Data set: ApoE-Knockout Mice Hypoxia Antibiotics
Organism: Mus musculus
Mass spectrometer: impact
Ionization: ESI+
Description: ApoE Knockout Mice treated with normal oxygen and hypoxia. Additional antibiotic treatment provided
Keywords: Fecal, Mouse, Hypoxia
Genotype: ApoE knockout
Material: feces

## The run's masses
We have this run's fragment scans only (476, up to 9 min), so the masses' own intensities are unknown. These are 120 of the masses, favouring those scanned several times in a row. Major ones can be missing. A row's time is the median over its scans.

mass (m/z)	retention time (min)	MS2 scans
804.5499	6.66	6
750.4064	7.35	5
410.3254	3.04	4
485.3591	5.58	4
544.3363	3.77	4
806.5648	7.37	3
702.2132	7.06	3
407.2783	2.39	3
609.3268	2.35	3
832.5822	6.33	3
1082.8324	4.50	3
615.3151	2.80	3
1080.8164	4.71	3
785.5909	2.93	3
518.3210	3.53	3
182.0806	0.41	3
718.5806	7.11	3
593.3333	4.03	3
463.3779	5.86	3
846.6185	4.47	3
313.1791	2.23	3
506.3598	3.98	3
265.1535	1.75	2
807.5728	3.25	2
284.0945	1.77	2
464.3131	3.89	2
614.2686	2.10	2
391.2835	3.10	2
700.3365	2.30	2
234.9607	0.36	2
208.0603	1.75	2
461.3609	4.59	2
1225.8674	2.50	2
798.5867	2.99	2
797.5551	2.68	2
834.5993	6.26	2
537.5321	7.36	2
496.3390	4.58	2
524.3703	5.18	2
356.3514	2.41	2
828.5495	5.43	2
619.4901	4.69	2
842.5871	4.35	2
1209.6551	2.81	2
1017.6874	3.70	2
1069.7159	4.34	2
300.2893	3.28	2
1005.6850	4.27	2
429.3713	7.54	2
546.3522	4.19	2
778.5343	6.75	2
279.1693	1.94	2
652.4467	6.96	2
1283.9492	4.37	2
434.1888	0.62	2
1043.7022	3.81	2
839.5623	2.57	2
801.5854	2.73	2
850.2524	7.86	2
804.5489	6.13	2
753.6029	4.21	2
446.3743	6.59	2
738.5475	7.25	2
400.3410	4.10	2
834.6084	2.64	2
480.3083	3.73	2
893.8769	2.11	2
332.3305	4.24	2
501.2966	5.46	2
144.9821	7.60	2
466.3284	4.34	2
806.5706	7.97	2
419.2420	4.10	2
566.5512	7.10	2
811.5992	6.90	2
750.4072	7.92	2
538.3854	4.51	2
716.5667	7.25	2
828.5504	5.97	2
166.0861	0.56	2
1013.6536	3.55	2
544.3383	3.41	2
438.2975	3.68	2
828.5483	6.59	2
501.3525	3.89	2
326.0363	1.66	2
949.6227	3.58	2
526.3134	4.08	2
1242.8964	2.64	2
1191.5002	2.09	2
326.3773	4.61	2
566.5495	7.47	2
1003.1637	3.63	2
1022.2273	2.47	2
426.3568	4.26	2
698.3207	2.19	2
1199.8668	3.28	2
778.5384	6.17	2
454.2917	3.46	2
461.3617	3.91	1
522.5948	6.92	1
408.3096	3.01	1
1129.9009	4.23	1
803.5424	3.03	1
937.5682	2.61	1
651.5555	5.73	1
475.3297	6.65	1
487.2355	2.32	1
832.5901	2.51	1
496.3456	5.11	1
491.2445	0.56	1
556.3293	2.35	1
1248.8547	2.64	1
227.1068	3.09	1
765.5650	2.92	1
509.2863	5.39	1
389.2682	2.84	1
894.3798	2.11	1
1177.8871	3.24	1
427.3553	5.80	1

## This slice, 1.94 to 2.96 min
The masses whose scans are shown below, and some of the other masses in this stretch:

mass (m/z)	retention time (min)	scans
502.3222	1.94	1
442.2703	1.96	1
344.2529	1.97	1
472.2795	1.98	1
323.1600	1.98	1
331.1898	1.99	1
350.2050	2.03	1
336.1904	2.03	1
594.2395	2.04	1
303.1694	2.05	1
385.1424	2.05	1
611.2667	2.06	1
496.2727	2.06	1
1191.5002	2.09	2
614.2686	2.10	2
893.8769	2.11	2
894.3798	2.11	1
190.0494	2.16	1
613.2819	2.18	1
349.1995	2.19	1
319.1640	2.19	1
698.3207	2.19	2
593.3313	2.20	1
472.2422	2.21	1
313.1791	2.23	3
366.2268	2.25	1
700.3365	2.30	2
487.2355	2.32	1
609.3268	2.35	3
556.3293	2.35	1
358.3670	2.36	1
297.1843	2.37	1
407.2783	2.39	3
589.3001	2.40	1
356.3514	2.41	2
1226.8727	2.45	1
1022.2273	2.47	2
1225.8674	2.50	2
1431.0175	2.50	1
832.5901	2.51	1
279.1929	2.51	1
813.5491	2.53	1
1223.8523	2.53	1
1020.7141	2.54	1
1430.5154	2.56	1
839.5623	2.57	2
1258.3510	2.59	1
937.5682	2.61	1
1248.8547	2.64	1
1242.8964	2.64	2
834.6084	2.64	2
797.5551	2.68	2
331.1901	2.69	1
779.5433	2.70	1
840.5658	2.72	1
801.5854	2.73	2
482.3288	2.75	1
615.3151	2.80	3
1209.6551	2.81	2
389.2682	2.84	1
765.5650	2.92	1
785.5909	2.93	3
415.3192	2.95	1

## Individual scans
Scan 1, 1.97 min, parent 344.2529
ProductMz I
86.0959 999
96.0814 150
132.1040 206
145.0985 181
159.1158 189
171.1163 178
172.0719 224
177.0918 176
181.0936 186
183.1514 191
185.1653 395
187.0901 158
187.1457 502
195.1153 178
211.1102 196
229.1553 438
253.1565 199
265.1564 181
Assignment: Tentative composition C17H34N3O4+. This scan alone may not settle the call.

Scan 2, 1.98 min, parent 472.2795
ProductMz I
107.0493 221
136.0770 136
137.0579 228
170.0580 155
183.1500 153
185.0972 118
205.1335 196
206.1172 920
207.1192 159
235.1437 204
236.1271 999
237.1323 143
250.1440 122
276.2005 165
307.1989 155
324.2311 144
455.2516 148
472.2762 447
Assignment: Tentative composition C26H38N3O5+.
Ranked candidates for C26H37N3O5 [M+H]+:
  0.07 COc1cc(CCC(=O)NCCCN(CCCCN)C(=O)CCc2ccc(O)cc2)ccc1O (in silico)
  0.03 COc1cc(CCC(=O)NCCCCNCCCNC(=O)CCc2ccc(O)cc2)ccc1O (in silico)
  0.90 none of these
Assigned peaks:
  107.0493: C7H7O+
  137.0579: C6H7N3O+•
  205.1335: C12H17N2O+
  206.1172: C12H16NO2+
  235.1437: C13H19N2O2+
  236.1271: C13H18NO3+
  250.1440: C14H20NO3+
  307.1989: C17H27N2O3+
  324.2311: C22H30NO+
  455.2516: C26H35N2O5+
  472.2762: C26H38N3O5+ precursor

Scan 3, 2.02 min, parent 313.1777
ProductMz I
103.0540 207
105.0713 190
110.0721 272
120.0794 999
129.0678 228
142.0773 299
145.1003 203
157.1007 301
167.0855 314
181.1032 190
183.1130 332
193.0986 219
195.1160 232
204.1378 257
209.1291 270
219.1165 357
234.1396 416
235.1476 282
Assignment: Low-mass fragments fit 157.1007 C12H13+, 145.1003 C11H13+, 120.0794 C8H10N+, 103.0540 C8H7+. Commonly read as 120.0794 (phenylalanine immonium), though other structures fit.

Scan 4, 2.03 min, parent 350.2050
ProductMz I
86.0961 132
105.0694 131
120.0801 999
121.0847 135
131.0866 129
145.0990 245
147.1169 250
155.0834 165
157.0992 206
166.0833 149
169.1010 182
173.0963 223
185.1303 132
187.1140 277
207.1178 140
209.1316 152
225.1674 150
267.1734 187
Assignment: Ion formula C18H28N3O4+; adduct and structure open. This scan alone may not settle the call.

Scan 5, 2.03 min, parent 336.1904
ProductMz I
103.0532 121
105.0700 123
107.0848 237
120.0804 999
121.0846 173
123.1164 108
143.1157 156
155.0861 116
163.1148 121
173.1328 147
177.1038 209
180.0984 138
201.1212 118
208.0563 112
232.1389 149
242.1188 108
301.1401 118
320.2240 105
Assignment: Tentative composition C17H26N3O4+.

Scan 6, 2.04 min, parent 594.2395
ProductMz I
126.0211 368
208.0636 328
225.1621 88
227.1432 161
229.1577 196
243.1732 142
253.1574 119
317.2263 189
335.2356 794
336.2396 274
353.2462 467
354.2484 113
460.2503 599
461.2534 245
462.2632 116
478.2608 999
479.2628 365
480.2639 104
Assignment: C26H44NO10S2+; most likely C26H43NO10S2 as [M+H]+. No structure assigned. Likely class: Steroids and steroid derivatives.
Ranked candidates for C26H43NO10S2 [M+H]+:
  0.04 CC(CCC(=O)NCCS(=O)(=O)O)C1CCC2C3C(=O)CC4CC(OS(=O)(=O)O)CCC4(C)C3CC(O)C12C (in silico)
  0.03 CC(CCC(=O)NCCS(=O)(=O)O)C1CCC2C3C(OS(=O)(=O)O)CC4CC(=O)CCC4(C)C3CC(O)C12C (in silico)
  0.03 CC(CCC(=O)NCCS(=O)(=O)O)C1CCC2C3C(O)CC4CC(=O)CCC4(C)C3CC(OS(=O)(=O)O)C12C (in silico)
  0.90 none of these
Assigned peaks:
  126.0211: C2H8NO3S+
  208.0636: C7H14NO4S+
  225.1621: C17H21+
  227.1432: C16H19O+
  229.1577: C16H21O+
  243.1732: C17H23O+
  253.1574: C18H21O+
  317.2263: C24H29+
  335.2356: C24H31O+
  353.2462: C24H33O2+

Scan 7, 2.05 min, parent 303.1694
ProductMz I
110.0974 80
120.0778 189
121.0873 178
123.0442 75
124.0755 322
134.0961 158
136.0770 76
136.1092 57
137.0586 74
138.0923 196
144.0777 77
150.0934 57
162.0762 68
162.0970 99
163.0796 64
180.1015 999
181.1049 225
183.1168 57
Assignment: C17H23N2O3+; most likely C17H22N2O3 as [M+H]+. No structure assigned.
Assigned peaks:
  121.0873: C8H11N+•
  123.0442: C7H7O2+
  124.0755: C7H10NO+
  134.0961: C9H12N+
  137.0586: C8H9O2+
  180.1015: C10H14NO2+
  183.1168: C14H15+

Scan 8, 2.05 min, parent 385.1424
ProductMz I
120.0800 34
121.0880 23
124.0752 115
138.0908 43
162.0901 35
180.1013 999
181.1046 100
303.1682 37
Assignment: Formula candidates: C17H25N2O6S+, score 0.43. Low-mass fragments fit 124.0752 C7H10NO+.

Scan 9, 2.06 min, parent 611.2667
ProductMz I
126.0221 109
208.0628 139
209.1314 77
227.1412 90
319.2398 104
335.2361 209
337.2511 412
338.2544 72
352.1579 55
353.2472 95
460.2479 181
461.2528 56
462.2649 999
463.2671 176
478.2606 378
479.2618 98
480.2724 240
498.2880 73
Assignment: Elutes with scan 6, and together they fit one molecule, C26H43NO10S2, as [M+H]+ there and [M+NH4]+ here. That would make the ion C26H47N2O10S2+.
Assigned peaks:
  126.0221: C2H8NO3S+
  208.0628: C7H14NO4S+
  227.1412: C16H19O+
  353.2472: C24H33O2+
  460.2479: C23H40O7S+•
  478.2606: C22H40NO10+

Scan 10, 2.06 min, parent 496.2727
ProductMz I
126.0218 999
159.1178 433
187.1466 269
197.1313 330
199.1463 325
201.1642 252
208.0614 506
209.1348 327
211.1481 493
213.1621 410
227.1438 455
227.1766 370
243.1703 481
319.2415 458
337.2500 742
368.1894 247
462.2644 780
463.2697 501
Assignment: [M+H-H2O]+ of C26H43NO7S; probably CC(CCC(=O)NCCS(=O)(=O)O)C1CCC2C3C(O)CC4CC(O)CCC4(C)C3CC(=O)C12C or a near isomer.
Assigned peaks:
  126.0218: C2H8NO3S+
  187.1466: C14H19+
  197.1313: C15H17+
  199.1463: C15H19+
  209.1348: C13H21S+
  211.1481: C16H19+
  213.1621: C16H21+
  319.2415: C24H31+
  337.2500: C24H33O+

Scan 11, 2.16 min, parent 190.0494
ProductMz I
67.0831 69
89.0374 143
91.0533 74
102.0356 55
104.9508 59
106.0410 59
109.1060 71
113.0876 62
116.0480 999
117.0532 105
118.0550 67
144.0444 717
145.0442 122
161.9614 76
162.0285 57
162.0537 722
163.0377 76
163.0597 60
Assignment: Likely Kynurenic acid, O=C(O)c1cc(=O)c2ccccc2[nH]1 (C10H7NO3, [M+H]+). Likely class: Quinolines and derivatives. This scan alone may not settle the call.
Ranked candidates for C10H7NO3 [M+H]+:
  0.83 Kynurenic acid, O=C(O)c1cc(=O)c2ccccc2[nH]1
  0.17 none of these
Assigned peaks:
  89.0374: C7H5+
  91.0533: C7H7+
  116.0480: C8H6N+
  144.0444: C9H6NO+
  162.0537: C9H8NO2+
  163.0377: C9H7O3+

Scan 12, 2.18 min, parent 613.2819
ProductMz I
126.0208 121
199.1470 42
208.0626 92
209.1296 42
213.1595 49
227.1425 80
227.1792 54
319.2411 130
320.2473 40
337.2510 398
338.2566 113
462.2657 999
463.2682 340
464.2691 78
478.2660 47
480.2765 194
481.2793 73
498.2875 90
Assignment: [M+NH4]+ of C26H45NO10S2; a weak lead is 3-Sulfocholyltaurine, CC(CCC(=O)NCCS(=O)(=O)O)C1CCC2C3C(O)CC4CC(OS(=O)(=O)O)CCC4(C)C3CC(O)C12C or something close to it. Likely class: Steroids and steroid derivatives.
Ranked candidates for C26H45NO10S2 [M+NH4]+:
  0.28 3-Sulfocholyltaurine, CC(CCC(=O)NCCS(=O)(=O)O)C1CCC2C3C(O)CC4CC(OS(=O)(=O)O)CCC4(C)C3CC(O)C12C
  0.14 CC(CCC(=O)NCCS(=O)(=O)O)C1CCC2C3C(OS(=O)(=O)O)CC4CC(O)CCC4(C)C3CC(O)C12C
  0.03 CC(CCC(=O)NCCS(=O)(=O)O)C1CCC2C3C(O)CC4CC(O)CCC4(C)C3CC(OS(=O)(=O)O)C12C (in silico)
  0.55 none of these
Assigned peaks:
  126.0208: C2H8NO3S+
  199.1470: C15H19+
  208.0626: C7H14NO4S+
  213.1595: C11H21N2O2+
  227.1425: C16H19O+
  227.1792: C17H23+
  462.2657: C22H40NO9+
  498.2875: C23H48NO6S2+

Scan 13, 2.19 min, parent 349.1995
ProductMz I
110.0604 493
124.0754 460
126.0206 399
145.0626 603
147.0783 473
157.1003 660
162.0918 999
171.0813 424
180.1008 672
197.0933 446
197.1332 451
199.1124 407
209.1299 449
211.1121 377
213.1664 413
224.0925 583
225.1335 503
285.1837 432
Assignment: Tentative composition C20H29O5+.

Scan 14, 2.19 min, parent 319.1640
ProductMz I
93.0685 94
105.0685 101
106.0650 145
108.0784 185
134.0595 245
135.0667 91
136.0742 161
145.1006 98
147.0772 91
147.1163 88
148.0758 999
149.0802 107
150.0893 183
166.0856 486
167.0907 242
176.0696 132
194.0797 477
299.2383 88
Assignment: Tentative composition C17H23N2O4+.
Assigned peaks:
  93.0685: C7H9+
  105.0685: C8H9+
  106.0650: C7H8N+
  134.0595: C8H8NO+
  136.0742: C8H10NO+
  145.1006: C11H13+
  147.1163: C11H15+
  148.0758: C9H10NO+
  166.0856: C9H12NO2+
  176.0696: C10H10NO2+
  194.0797: C10H12NO3+

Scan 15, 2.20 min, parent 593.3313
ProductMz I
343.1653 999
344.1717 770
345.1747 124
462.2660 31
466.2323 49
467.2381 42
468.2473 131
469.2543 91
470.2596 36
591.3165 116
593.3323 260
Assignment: C33H45N4O6+; most likely C33H44N4O6 as [M+H]+. No structure assigned.
Ranked candidates for C33H44N4O6 [M+H]+:
  0.12 CCC1=C(C)C(=O)NC1CC1=NC(=Cc2[nH]c(CC3NC(=O)C(CC)C3C)c(C)c2CCC(=O)O)C(CCC(=O)O)=C1C (in silico)
  0.04 CCC=C(C)C(Cc1[nH]c(C=C2N=C(CC3NC(=O)C(C)=C3CC)C(C)=C2CCC(=O)O)c(CCC(=O)O)c1C)NC=O
  0.84 none of these
Assigned peaks:
  343.1653: C19H23N2O4+
  344.1717: C19H24N2O4+•
  466.2323: C26H32N3O5+
  468.2473: C26H34N3O5+
  593.3323: C33H45N4O6+ precursor

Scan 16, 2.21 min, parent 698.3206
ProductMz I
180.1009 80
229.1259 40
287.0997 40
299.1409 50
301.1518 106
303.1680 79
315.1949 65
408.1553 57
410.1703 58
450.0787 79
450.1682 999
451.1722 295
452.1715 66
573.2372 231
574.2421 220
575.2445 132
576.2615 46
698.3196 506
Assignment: C35H48N5O8S+; most likely C35H47N5O8S as [M+H]+. No structure assigned.
Ranked candidates for C35H47N5O8S [M+H]+:
  0.15 C=CC1=C(C)C(Cc2[nH]c(Cc3[nH]c(CC4NC(=O)C(CC)=C4C)c(C)c3CCC(=O)O)c(CCC(=O)NCCS(=O)(=O)O)c2C)NC1=O (in silico)
  0.85 none of these
Assigned peaks:
  180.1009: C10H14NO2+
  303.1680: C17H23N2O3+
  315.1949: C20H27O3+
  450.1682: C21H28N3O6S+
  698.3196: C35H48N5O8S+ precursor

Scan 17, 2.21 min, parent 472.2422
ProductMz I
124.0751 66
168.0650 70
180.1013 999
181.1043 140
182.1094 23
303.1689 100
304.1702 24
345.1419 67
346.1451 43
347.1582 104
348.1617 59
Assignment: Low-mass fragments fit 168.0650 C8H10NO3+, 124.0751 C7H10NO+.

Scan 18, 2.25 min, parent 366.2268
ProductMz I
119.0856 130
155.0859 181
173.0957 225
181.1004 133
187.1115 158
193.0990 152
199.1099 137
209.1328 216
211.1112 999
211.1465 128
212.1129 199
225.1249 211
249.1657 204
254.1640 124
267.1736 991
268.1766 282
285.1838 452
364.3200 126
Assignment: C20H32NO5+; most likely C20H28O5 as [M+NH4]+. No structure assigned.

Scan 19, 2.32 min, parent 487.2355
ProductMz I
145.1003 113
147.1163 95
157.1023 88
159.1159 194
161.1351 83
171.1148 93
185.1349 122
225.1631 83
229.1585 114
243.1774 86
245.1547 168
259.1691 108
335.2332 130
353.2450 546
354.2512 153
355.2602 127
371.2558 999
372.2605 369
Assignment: Tentative composition C24H39O8S+. This scan alone may not settle the call. Much of the strong signal is not assigned to this ion.

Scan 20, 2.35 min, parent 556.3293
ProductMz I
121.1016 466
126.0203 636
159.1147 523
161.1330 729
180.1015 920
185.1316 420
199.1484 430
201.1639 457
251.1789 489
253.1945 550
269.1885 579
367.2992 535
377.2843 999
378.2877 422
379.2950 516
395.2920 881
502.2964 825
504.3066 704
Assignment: C29H50NO7S+; most likely C29H49NO7S as [M+H]+. No structure assigned. Likely class: Steroids and steroid derivatives.
Ranked candidates for C29H49NO7S [M+H]+:
  0.07 CC(=CCCC(C)C1CCC2C3C(O)C(O)C4CC(O)CCC4(C)C3CCC12C)C(=O)NCCS(=O)(=O)O (in silico)
  0.03 CC(CCCC(C)C1CCC2C3C(=O)CC4CC(O)CCC4(C)C3CC(O)C12C)C(=O)NCCS(=O)(=O)O (in silico)
  0.90 none of these
Assigned peaks:
  121.1016: C9H13+
  180.1015: C10H14NO2+
  185.1316: C14H17+
  201.1639: C15H21+
  251.1789: C19H23+
  253.1945: C19H25+
  269.1885: C19H25O+
  377.2843: C24H41OS+
  395.2920: C27H39O2+
  502.2964: C29H44NO4S+

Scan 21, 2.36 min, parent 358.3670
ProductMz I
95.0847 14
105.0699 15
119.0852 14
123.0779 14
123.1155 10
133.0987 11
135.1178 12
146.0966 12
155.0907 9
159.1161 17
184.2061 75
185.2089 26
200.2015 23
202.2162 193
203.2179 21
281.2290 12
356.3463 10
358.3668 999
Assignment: Ion formula C22H48NO2+; adduct and structure open. This scan alone may not settle the call.
Assigned peaks:
  95.0847: C7H11+
  123.1155: C9H15+
  184.2061: C12H26N+
  202.2162: C12H28NO+
  358.3668: C22H48NO2+ precursor

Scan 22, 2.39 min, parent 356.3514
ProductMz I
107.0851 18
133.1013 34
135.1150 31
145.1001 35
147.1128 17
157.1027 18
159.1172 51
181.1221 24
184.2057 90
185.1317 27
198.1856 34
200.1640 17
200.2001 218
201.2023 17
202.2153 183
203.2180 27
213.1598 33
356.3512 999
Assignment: Ion formula C22H46NO2+; adduct and structure open. This scan alone may not settle the call.
Assigned peaks:
  107.0851: C8H11+
  133.1013: C10H13+
  184.2057: C12H26N+
  200.1640: C11H22NO2+
  200.2001: C12H26NO+
  202.2153: C12H28NO+
  356.3512: C22H46NO2+ precursor

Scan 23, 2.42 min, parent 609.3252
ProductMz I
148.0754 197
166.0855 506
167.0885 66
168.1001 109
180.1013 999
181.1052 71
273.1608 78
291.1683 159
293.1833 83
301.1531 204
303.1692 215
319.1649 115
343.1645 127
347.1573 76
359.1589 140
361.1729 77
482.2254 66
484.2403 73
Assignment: Tentative composition C33H45N4O7+. Likely class: Tetrapyrroles and derivatives.
Ranked candidates for C33H44N4O7 [M+H]+:
  0.14 CCC1=C(C)C(Cc2[nH]c(Cc3[nH]c(CC4NC(=O)C(C)=C4CCO)c(C)c3CCC(=O)O)c(CCC(=O)O)c2C)NC1=O
  0.86 none of these
Assigned peaks:
  148.0754: C9H10NO+
  166.0855: C9H12NO2+
  168.1001: C7H12N4O+•
  180.1013: C10H14NO2+
  291.1683: C16H23N2O3+
  293.1833: C16H25N2O3+
  301.1531: C17H21N2O3+
  303.1692: C17H23N2O3+
  319.1649: C17H23N2O4+
  343.1645: C19H23N2O4+
  347.1573: C18H23N2O5+
  359.1589: C19H23N2O5+
  361.1729: C19H25N2O5+
  482.2254: C26H32N3O6+
  484.2403: C26H34N3O6+

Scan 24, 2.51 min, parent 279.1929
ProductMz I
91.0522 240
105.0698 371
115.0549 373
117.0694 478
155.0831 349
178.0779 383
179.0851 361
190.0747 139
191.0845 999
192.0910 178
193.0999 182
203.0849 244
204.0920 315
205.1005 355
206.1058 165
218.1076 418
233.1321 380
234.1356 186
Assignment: No confident match or formula.

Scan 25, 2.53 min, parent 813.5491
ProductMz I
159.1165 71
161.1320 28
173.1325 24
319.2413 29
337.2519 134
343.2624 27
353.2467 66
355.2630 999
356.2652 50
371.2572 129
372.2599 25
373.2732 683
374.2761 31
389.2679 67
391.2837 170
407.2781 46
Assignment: Tentative composition C48H77O10+. This scan alone may not settle the call.
Ranked candidates for C24H38O5 [2M+H]+:
  0.10 CC(CCC(=O)O)C1CCC2C3C(O)C(=O)C4CC(O)CCC4(C)C3CCC12C
  0.90 none of these
Assigned peaks:
  159.1165: C12H15+
  337.2519: C24H33O+
  353.2467: C24H33O2+
  355.2630: C24H35O2+
  371.2572: C24H35O3+
  373.2732: C24H37O3+
  389.2679: C24H37O4+
  391.2837: C24H39O4+
  407.2781: C24H39O5+

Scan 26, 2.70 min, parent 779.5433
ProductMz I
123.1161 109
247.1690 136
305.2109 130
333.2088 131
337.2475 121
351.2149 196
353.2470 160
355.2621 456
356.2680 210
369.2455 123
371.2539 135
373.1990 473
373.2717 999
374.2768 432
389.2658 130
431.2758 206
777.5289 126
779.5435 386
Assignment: Low-mass fragments fit 123.1161 C9H15+.

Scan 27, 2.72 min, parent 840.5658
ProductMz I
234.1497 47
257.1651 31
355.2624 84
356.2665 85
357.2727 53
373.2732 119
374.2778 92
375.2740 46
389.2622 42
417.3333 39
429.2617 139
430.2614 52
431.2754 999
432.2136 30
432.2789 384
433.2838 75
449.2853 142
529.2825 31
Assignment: Ion formula C48H80NaO10+; adduct and structure open. What was isolated is the M+1 isotope of that ion.

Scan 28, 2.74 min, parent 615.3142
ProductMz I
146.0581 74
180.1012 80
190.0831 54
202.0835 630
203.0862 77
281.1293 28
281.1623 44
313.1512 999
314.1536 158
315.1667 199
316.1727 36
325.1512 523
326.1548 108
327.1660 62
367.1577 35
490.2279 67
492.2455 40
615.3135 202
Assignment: [M+Na]+ of C33H44N4O6; best candidate, uncertain: Urobilinogen, CCC1=C(C)C(Cc2[nH]c(Cc3[nH]c(CC4NC(=O)C(C)=C4CC)c(C)c3CCC(=O)O)c(CCC(=O)O)c2C)NC1=O. Likely class: Tetrapyrroles and derivatives.
Ranked candidates for C33H44N4O6 [M+Na]+:
  0.57 Urobilinogen, CCC1=C(C)C(Cc2[nH]c(Cc3[nH]c(CC4NC(=O)C(C)=C4CC)c(C)c3CCC(=O)O)c(CCC(=O)O)c2C)NC1=O
  0.16 CCC1=C(C)C(Cc2[nH]c(Cc3[nH]c(CC4NC(=O)C(CC)=C4C)c(C)c3CCC(=O)O)c(CCC(=O)O)c2C)NC1=O
  0.27 none of these
Assigned peaks:
  180.1012: C10H14NO2+
  190.0831: C9H13NNaO2+
  202.0835: C10H13NNaO2+
  313.1512: C16H22N2NaO3+
  315.1667: C16H24N2NaO3+
  325.1512: C17H22N2NaO3+
  490.2279: C26H33N3NaO5+
  615.3135: C33H44N4NaO6+ precursor

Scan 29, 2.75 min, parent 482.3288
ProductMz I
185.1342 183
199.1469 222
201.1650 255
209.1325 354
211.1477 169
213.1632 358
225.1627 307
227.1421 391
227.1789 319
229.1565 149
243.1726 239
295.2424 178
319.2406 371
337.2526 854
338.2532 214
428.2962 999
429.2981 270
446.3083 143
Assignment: [M+H]+ of C27H47NO4S; best candidate, uncertain: CSCCNC(=O)CCC(C)C1CCC2C3C(O)CC4CC(O)CCC4(C)C3CC(O)C12C.
Ranked candidates for C27H47NO4S [M+H]+:
  0.50 CSCCNC(=O)CCC(C)C1CCC2C3C(O)CC4CC(O)CCC4(C)C3CC(O)C12C
  0.09 CSCCNC(=O)CCC(C)C1CCC2C3C(O)C(O)C4CC(O)CCC4(C)C3CCC12C
  0.41 none of these
Assigned peaks:
  185.1342: C11H21S+
  199.1469: C15H19+
  209.1325: C16H17+
  211.1477: C16H19+
  213.1632: C16H21+
  225.1627: C17H21+
  227.1421: C16H19O+
  227.1789: C17H23+
  229.1565: C16H21O+
  243.1726: C17H23O+
  295.2424: C19H35S+
  319.2406: C24H31+
  428.2962: C27H42NOS+
  446.3083: C27H44NO2S+

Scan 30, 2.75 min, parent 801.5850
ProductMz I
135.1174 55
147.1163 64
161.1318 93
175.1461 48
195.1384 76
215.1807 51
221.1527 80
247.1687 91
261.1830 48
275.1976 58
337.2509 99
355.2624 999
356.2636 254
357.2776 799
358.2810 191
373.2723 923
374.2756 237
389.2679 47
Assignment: Tentative composition C48H81O9+. This scan alone may not settle the call.
Assigned peaks:
  147.1163: C11H15+
  161.1318: C12H17+
  221.1527: C14H21O2+
  247.1687: C16H23O2+
  261.1830: C17H25O2+
  337.2509: C24H33O+
  355.2624: C24H35O2+
  357.2776: C24H37O2+
  373.2723: C24H37O3+
  389.2679: C24H37O4+

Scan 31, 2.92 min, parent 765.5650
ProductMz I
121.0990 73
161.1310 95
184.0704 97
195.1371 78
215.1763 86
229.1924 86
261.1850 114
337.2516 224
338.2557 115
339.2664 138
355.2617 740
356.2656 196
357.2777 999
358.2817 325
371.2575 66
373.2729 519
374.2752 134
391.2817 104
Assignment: Tentative composition C48H77O7+.
Assigned peaks:
  161.1310: C12H17+
  195.1371: C12H19O2+
  261.1850: C17H25O2+
  337.2516: C24H33O+
  339.2664: C24H35O+
  355.2617: C24H35O2+
  357.2777: C24H37O2+
  371.2575: C24H35O3+
  373.2729: C24H37O3+
  391.2817: C24H39O4+

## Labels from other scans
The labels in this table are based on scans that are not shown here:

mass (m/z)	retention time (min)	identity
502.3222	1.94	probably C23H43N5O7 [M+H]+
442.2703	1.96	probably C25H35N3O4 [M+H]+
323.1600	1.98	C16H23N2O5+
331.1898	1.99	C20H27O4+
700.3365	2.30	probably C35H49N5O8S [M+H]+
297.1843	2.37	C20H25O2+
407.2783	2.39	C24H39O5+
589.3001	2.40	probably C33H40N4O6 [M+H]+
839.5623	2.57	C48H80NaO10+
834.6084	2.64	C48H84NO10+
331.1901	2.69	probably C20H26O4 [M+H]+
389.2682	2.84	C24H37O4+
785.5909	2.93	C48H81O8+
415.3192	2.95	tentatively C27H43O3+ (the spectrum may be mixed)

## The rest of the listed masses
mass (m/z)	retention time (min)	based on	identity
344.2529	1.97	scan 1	tentatively C17H34N3O4+
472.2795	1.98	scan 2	tentatively C26H38N3O5+
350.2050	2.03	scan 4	probably C18H28N3O4+
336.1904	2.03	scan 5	tentatively C17H26N3O4+
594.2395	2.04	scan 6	probably C26H43NO10S2 [M+H]+
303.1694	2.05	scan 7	probably C17H22N2O3 [M+H]+
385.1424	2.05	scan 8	not assigned
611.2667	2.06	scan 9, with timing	probably [M+NH4]+ of the molecule that gives 594.2395 (C26H43NO10S2)
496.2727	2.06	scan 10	likely CC(CCC(=O)NCCS(=O)(=O)O)C1CCC2C3C(O)CC4CC(O)CCC4(C)C3CC(=O)C12C or an isomer, C26H43NO7S [M+H-H2O]+
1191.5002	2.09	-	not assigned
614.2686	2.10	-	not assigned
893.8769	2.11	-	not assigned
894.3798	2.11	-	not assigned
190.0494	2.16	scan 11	likely Kynurenic acid, C10H7NO3 [M+H]+
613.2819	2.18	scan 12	tentatively 3-Sulfocholyltaurine or an isomer, C26H45NO10S2 [M+NH4]+
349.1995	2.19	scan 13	tentatively C20H29O5+
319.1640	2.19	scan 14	tentatively C17H23N2O4+
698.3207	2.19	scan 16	probably C35H47N5O8S [M+H]+
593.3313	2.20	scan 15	probably C33H44N4O6 [M+H]+
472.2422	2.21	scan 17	not assigned
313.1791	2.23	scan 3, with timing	probably [M+H-2H2O]+ of the molecule that gives 366.2268 (C20H28O5)
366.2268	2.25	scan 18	probably C20H28O5 [M+NH4]+
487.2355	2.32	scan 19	tentatively C24H39O8S+ (the spectrum may be mixed)
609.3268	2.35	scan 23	tentatively C33H45N4O7+
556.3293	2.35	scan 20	probably C29H49NO7S [M+H]+
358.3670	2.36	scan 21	probably C22H48NO2+
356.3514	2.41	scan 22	probably C22H46NO2+
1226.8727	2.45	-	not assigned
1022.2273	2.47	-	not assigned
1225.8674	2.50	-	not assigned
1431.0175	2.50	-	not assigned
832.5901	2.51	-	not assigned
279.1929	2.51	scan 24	not assigned
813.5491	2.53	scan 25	tentatively C48H77O10+
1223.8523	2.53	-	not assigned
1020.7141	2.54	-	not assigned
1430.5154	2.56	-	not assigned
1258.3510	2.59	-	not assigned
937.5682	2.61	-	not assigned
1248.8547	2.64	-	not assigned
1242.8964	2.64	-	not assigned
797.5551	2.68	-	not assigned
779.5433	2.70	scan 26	not assigned
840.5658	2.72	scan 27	perhaps an isotope peak of C48H80NaO10+
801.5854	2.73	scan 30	tentatively C48H81O9+
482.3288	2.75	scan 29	tentatively CSCCNC(=O)CCC(C)C1CCC2C3C(O)CC4CC(O)CCC4(C)C3CC(O)C12C, C27H47NO4S [M+H]+
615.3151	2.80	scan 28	tentatively Urobilinogen, C33H44N4O6 [M+Na]+
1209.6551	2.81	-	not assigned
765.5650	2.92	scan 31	tentatively C48H77O7+

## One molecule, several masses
- At 2.04 min, 2 masses probably come from one molecule, C26H43NO10S2: 594.2395 [M+H]+ and 611.2667 [M+NH4]+.
- At 2.25 min, 2 masses probably come from one molecule, C20H28O5: 366.2268 [M+NH4]+ and 313.1791 [M+H-2H2O]+.